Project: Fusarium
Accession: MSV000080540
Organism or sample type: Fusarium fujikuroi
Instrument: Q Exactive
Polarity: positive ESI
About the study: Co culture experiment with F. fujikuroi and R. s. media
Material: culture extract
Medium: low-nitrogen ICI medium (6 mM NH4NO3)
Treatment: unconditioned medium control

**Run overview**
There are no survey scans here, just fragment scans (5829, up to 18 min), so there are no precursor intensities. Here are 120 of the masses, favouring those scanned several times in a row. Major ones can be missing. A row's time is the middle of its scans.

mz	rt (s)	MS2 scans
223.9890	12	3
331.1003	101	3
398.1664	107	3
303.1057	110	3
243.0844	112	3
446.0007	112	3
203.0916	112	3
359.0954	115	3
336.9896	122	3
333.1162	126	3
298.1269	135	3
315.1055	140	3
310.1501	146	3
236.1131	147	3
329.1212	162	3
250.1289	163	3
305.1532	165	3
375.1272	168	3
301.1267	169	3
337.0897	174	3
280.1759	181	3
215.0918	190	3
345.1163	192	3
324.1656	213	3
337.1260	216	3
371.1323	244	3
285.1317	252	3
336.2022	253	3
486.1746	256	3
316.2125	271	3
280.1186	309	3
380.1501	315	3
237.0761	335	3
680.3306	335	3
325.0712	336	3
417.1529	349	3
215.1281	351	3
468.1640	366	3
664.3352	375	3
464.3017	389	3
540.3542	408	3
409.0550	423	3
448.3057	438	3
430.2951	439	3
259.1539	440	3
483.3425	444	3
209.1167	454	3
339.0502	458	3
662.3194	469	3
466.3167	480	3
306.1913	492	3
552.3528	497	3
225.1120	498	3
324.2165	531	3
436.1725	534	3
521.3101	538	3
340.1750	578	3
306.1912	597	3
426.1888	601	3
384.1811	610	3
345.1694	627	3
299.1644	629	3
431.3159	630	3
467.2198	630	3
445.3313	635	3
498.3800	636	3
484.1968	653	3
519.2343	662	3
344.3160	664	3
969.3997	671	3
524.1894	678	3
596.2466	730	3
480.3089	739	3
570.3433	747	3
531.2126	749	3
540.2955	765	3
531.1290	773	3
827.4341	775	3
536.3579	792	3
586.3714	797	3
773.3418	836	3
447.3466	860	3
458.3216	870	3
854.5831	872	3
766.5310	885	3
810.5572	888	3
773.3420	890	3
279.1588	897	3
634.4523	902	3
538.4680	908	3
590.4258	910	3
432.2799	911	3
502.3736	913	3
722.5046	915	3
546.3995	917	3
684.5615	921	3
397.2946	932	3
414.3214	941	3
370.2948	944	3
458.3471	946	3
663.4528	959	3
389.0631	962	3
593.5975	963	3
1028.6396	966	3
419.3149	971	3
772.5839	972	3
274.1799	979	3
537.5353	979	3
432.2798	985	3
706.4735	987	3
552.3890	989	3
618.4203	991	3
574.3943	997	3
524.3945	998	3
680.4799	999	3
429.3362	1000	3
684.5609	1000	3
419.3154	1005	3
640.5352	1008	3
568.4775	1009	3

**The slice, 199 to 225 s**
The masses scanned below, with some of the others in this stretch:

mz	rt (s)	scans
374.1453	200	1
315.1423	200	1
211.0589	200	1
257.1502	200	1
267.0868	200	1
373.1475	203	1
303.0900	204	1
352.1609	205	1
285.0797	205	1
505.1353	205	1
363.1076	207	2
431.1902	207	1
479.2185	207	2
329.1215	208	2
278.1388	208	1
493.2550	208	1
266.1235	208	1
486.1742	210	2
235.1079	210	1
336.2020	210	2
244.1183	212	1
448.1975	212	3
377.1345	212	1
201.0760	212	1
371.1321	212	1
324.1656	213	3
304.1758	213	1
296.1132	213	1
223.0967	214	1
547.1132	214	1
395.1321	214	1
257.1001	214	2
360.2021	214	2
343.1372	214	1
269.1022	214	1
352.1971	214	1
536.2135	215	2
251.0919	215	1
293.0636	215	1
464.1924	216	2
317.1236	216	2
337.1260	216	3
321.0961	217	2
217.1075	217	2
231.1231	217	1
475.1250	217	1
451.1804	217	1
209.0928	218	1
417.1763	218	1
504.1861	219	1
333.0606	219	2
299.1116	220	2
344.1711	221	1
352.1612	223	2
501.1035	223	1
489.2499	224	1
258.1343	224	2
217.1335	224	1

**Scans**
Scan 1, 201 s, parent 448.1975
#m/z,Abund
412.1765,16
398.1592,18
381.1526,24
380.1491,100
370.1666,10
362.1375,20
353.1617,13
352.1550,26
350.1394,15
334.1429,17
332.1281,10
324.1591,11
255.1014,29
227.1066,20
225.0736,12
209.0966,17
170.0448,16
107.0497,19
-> Likely calcium adduct ion: CaC17H34N3O8+. (p = 0.54)

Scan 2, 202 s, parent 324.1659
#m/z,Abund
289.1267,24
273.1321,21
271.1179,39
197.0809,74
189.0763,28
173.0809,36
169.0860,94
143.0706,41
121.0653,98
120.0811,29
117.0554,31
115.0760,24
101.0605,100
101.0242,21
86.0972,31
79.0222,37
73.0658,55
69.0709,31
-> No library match. Candidate ion formulas, none certain: C13H26NO8+, score 0.57. Assuming C13H26NO8+: fragment formulas: 271.1179 C13H19O6+, 197.0809 C10H13O4+, 189.0763 C8H13O5+, 173.0809 C8H13O4+, 169.0860 C9H13O3+, 143.0706 C7H11O3+, 121.0653 C8H9O+, 117.0554 C5H9O3+, 115.0760 C6H11O2+, 101.0605 C5H9O2+, 101.0242 C4H5O3+, 73.0658 C4H9O+, 69.0709 C5H9+.

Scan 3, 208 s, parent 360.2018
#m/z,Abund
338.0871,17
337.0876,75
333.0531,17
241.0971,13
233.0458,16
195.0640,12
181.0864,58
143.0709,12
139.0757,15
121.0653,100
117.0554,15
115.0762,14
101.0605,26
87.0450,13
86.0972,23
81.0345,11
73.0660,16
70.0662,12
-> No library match. Formula: undetermined. By mass alone: 143.0709 C7H11O3+, 121.0653 C8H9O+, 117.0554 C5H9O3+, 115.0762 C6H11O2+, 101.0605 C5H9O2+, 87.0450 C4H7O2+, 86.0972 C5H12N+, 81.0345 C5H5O+.

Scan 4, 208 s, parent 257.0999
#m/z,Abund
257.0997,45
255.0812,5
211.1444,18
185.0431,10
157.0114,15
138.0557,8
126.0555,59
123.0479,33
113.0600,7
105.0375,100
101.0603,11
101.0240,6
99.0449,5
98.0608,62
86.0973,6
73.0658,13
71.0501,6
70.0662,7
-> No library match. Formula: undetermined. By mass alone: 138.0557 C7H8NO2+, 126.0555 C6H8NO2+, 113.0600 C6H9O2+, 101.0603 C5H9O2+, 101.0240 C4H5O3+, 98.0608 C5H8NO+, 86.0973 C5H12N+, 73.0658 C4H9O+, 71.0501 C4H7O+.

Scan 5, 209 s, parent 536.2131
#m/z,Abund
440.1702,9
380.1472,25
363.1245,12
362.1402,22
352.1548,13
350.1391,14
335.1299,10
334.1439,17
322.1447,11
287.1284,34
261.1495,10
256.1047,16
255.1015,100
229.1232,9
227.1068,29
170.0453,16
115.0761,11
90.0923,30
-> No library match. Formula: undetermined. By mass alone: 115.0761 C6H11O2+, 90.0923 C4H12NO+.

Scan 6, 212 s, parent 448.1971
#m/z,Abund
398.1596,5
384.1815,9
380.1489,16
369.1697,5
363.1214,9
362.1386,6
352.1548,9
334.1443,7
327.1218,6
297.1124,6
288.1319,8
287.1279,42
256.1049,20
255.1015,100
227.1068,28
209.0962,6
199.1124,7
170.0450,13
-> C23H30NO8+; most likely C23H29NO8 as [M+H]+. No structure assigned. This scan alone may not settle the call. (p = 0.74).
Peak formulas, by exact mass:
  170.0450 C7H8NO4+
  199.1124 C14H15O+
  209.0962 C15H13O+
  227.1068 C15H15O2+
  255.1015 C16H15O3+
  287.1279 C17H19O4+
  297.1124 C18H17O4+
  334.1443 C21H20NO3+
  352.1548 C21H22NO4+
  362.1386 C22H20NO4+
  369.1697 C22H25O5+ (loss of CH5NO3)
  380.1489 C22H22NO5+
  384.1815 C22H26NO5+ (loss of CH2O2 + H2O)
  398.1596 C22H24NO6+

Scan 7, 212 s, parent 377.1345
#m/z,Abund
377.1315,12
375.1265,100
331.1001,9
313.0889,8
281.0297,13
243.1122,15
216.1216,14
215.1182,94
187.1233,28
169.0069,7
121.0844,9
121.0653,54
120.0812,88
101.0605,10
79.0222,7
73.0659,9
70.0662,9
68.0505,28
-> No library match. Formula: undetermined. By mass alone: 121.0653 C8H9O+, 120.0812 C8H10N+, 101.0605 C5H9O2+, 68.0505 C4H6N+.

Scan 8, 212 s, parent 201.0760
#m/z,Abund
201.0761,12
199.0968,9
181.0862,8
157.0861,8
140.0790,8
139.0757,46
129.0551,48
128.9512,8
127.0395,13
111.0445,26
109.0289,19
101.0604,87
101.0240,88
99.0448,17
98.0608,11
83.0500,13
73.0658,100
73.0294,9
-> Tentative composition C9H13O5+. (p = 0.82).
Peak formulas, by exact mass:
  73.0294 C3H5O2+
  73.0658 C4H9O+
  83.0500 C5H7O+
  99.0448 C5H7O2+
  101.0240 C4H5O3+
  101.0604 C5H9O2+
  109.0289 C6H5O2+ (loss of C3H8O3)
  111.0445 C6H7O2+ (loss of C3H6O3)
  127.0395 C6H7O3+ (loss of C3H6O2)
  129.0551 C6H9O3+ (loss of C3H4O2)
  139.0757 C8H11O2+ (loss of CH2O3)
  157.0861 C8H13O3+ (loss of CO2)
  201.0761 precursor

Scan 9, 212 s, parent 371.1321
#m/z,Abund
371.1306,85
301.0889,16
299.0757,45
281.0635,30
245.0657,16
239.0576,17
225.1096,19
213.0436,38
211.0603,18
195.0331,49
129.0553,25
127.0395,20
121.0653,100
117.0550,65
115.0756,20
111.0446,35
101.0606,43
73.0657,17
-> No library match. Formula: undetermined. By mass alone: 129.0553 C6H9O3+, 127.0395 C6H7O3+, 121.0653 C8H9O+, 117.0550 C5H9O3+, 111.0446 C6H7O2+, 101.0606 C5H9O2+, 73.0657 C4H9O+.

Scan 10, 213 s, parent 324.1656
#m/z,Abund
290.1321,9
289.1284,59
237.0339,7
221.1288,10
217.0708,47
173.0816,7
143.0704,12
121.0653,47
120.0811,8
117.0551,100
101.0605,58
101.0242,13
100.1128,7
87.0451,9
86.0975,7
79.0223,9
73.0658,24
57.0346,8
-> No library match. Candidate ion formulas, none certain: C13H26NO8+, score 0.55. Assuming C13H26NO8+: fragments: 289.1284 C13H21O7+, 173.0816 C8H13O4+, 143.0704 C7H11O3+, 121.0653 C8H9O+, 117.0551 C5H9O3+, 101.0605 C5H9O2+, 101.0242 C4H5O3+, 87.0451 C4H7O2+, 73.0658 C4H9O+, 57.0346 C3H5O+. Neutral losses: H2O + NH3 to 289.1284.

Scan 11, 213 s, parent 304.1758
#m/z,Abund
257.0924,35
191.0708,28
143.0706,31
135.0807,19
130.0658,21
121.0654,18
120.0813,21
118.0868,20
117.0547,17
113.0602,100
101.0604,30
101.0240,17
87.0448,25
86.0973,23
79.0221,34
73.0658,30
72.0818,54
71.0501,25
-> Tentative composition C14H26NO6+. (p = 0.86).
Possible structures for C14H22O6 [M+NH4]+ (probability):
  C=C(C)C(=O)OCCOCCOCCOC(=O)C(=C)C, p=0.19
  none of these, p=0.81
Peak formulas, by exact mass:
  71.0501 C4H7O+
  72.0818 C4H10N+
  73.0658 C4H9O+
  86.0973 C5H12N+
  87.0448 C4H7O2+
  101.0240 C4H5O3+
  101.0604 C5H9O2+
  113.0602 C6H9O2+
  117.0547 C5H9O3+
  118.0868 C5H12NO2+
  120.0813 C8H10N+
  121.0654 C8H9O+
  130.0658 C9H8N+
  135.0807 C9H11O+
  143.0706 C7H11O3+
  191.0708 C11H11O3+

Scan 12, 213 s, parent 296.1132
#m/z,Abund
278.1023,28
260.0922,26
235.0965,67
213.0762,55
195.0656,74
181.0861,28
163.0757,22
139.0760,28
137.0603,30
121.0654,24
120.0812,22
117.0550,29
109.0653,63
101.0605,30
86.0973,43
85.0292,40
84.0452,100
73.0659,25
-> C14H18NO6+; most likely C14H17NO6 as [M+H]+. No structure assigned. (p = 0.85).
Peak formulas, by exact mass:
  73.0659 C4H9O+
  84.0452 C4H6NO+
  85.0292 C4H5O2+
  86.0973 C5H12N+
  101.0605 C5H9O2+
  109.0653 C7H9O+
  117.0550 C5H9O3+
  120.0812 C8H10N+
  121.0654 C8H9O+
  137.0603 C8H9O2+
  139.0760 C8H11O2+
  163.0757 C10H11O2+
  181.0861 C10H13O3+
  195.0656 C10H11O4+
  213.0762 C10H13O5+ (loss of C4H5NO)
  235.0965 C13H15O4+ (loss of CH3NO2)
  260.0922 C14H14NO4+ (loss of 2 H2O)
  278.1023 C14H16NO5+ (loss of H2O)

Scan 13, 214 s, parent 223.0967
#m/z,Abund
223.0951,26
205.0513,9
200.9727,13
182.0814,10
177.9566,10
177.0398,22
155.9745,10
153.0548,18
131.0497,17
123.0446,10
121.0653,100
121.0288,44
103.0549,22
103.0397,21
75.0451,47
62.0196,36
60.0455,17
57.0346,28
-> C12H15O4+; most likely C12H14O4 as [M+H]+. No structure assigned. (p = 0.92).
Possible structures for C12H14O4 [M+H]+ (probability):
  CCC(=O)OCC1COc2ccccc2O1 (in silico), p=0.07
  2-[[2-(oxiran-2-ylmethoxy)phenoxy]methyl]oxirane, c1ccc(OCC2CO2)c(OCC2CO2)c1, p=0.05
  none of these, p=0.88
Peak formulas, by exact mass:
  57.0346 C3H5O+
  75.0451 C3H7O2+
  103.0397 C4H7O3+
  103.0549 C8H7+
  121.0288 C7H5O2+
  121.0653 C8H9O+
  123.0446 C7H7O2+
  131.0497 C9H7O+ (loss of C3H8O3)
  153.0548 C8H9O3+ (loss of C4H6O)
  223.0951 precursor

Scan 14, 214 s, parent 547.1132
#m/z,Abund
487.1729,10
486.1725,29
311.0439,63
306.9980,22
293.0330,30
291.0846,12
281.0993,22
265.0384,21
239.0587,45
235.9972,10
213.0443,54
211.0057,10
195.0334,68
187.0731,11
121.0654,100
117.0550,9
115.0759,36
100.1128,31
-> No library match. Formula: undetermined. By mass alone: 121.0654 C8H9O+, 117.0550 C5H9O3+, 115.0759 C6H11O2+, 100.1128 C6H14N+.

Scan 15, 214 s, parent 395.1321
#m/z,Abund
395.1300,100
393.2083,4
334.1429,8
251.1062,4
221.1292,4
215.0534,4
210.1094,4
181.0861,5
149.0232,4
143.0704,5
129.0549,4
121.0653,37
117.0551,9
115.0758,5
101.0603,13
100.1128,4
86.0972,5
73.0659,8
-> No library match. Formula: undetermined. By mass alone: 129.0549 C6H9O3+, 121.0653 C8H9O+, 117.0551 C5H9O3+, 115.0758 C6H11O2+, 101.0603 C5H9O2+, 100.1128 C6H14N+, 86.0972 C5H12N+.

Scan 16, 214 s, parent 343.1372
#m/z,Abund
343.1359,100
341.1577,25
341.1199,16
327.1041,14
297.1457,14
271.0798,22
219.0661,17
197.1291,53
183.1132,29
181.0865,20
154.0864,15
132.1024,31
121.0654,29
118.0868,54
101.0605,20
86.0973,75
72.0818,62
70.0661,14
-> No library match. Formula: undetermined. By mass alone: 132.1024 C6H14NO2+, 121.0654 C8H9O+, 118.0868 C5H12NO2+, 101.0605 C5H9O2+, 86.0973 C5H12N+, 70.0661 C4H8N+.

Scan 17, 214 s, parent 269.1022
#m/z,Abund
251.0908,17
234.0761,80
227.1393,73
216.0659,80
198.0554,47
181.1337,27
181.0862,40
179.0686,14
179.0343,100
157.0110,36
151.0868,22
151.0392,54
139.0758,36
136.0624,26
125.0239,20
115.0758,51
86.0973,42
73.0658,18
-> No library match. Formula: undetermined. By mass alone: 125.0239 C6H5O3+, 115.0758 C6H11O2+, 86.0973 C5H12N+, 73.0658 C4H9O+.

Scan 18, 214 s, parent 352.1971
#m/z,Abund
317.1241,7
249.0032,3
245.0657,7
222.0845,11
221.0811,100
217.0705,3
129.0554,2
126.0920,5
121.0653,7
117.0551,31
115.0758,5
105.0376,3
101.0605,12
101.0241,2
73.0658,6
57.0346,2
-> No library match. Formula: undetermined. By mass alone: 121.0653 C8H9O+, 117.0551 C5H9O3+, 101.0605 C5H9O2+, 73.0658 C4H9O+.

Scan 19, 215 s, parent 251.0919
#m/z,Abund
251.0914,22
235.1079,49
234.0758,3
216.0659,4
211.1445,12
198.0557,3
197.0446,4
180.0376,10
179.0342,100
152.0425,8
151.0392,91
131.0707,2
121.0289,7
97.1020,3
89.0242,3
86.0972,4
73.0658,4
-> Tentative composition C13H15O5+. This ion alone may not settle the call. (p = 0.63).
Peak formulas, by exact mass:
  73.0658 C4H9O+
  121.0289 C7H5O2+
  151.0392 C8H7O3+
  179.0342 C9H7O4+ (loss of C4H8O)
  251.0914 precursor

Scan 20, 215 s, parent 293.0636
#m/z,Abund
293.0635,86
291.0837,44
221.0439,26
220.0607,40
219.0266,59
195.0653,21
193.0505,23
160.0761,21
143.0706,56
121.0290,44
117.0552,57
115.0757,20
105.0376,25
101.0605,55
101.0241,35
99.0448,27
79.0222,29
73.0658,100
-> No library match. Candidate ion formulas, none certain: C12H14NaO7+, score 0.09. By mass alone: 143.0706 C7H11O3+, 117.0552 C5H9O3+, 115.0757 C6H11O2+, 101.0605 C5H9O2+, 101.0241 C4H5O3+, 99.0448 C5H7O2+, 73.0658 C4H9O+.

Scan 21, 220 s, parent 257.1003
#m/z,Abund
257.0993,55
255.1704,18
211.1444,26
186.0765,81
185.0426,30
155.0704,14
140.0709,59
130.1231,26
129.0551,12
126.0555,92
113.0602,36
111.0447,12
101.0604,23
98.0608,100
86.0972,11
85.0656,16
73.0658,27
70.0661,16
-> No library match. Formula: undetermined. By mass alone: 140.0709 C7H10NO2+, 129.0551 C6H9O3+, 126.0555 C6H8NO2+, 113.0602 C6H9O2+, 101.0604 C5H9O2+, 98.0608 C5H8NO+, 86.0972 C5H12N+, 85.0656 C5H9O+, 73.0658 C4H9O+, 70.0661 C4H8N+.

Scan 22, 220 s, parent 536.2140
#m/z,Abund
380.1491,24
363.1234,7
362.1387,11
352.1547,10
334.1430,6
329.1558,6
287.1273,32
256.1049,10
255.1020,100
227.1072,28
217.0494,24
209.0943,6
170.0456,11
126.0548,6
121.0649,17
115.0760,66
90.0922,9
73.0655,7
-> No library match. Formula: undetermined. By mass alone: 115.0760 C6H11O2+, 90.0922 C4H12NO+, 73.0655 C4H9O+.

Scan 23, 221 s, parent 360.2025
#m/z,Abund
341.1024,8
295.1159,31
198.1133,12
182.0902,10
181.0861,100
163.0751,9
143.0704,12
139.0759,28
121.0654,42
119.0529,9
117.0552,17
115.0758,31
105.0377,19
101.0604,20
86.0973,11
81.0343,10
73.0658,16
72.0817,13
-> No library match. Formula: undetermined. By mass alone: 121.0654 C8H9O+, 117.0552 C5H9O3+, 115.0758 C6H11O2+, 101.0604 C5H9O2+, 86.0973 C5H12N+, 81.0343 C5H5O+, 72.0817 C4H10N+.

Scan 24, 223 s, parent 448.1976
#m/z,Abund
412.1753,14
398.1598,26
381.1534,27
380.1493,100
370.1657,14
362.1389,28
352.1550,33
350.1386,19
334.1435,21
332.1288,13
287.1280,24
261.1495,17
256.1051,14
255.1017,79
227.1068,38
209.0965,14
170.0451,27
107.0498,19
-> Likely calcium adduct ion: CaC17H34N3O8+. (p = 0.54)

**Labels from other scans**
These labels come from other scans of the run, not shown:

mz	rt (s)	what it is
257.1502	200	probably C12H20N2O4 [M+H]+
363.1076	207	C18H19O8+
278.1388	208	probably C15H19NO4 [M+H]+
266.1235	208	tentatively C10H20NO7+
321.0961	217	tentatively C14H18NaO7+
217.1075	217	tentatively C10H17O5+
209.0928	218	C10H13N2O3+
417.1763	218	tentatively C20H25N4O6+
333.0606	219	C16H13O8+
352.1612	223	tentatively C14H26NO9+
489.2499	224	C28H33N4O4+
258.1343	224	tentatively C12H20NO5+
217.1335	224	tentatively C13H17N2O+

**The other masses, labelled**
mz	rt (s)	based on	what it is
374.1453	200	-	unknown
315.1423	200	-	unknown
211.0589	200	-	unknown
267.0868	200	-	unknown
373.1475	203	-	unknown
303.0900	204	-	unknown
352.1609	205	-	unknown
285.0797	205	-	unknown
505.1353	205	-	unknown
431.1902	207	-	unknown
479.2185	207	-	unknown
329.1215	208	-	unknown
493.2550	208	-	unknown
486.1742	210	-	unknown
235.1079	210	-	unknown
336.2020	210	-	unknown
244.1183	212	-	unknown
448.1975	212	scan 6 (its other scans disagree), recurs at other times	probably C23H29NO8 [M+H]+ (perhaps background, or a peak's tail)
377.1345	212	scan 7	unknown
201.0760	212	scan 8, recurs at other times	tentatively C9H13O5+ (perhaps background, or a peak's tail)
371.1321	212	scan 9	unknown
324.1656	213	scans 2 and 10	unknown
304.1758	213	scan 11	tentatively C14H26NO6+
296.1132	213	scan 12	probably C14H17NO6 [M+H]+
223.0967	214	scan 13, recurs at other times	probably C12H14O4 [M+H]+ (perhaps background, or a peak's tail)
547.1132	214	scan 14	unknown
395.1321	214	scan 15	unknown
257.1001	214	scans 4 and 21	unknown
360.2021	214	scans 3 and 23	unknown
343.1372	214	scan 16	unknown
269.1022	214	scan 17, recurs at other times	unknown (perhaps background, or a peak's tail)
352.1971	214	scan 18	unknown
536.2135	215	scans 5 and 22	unknown
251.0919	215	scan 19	tentatively C13H15O5+
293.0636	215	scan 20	unknown
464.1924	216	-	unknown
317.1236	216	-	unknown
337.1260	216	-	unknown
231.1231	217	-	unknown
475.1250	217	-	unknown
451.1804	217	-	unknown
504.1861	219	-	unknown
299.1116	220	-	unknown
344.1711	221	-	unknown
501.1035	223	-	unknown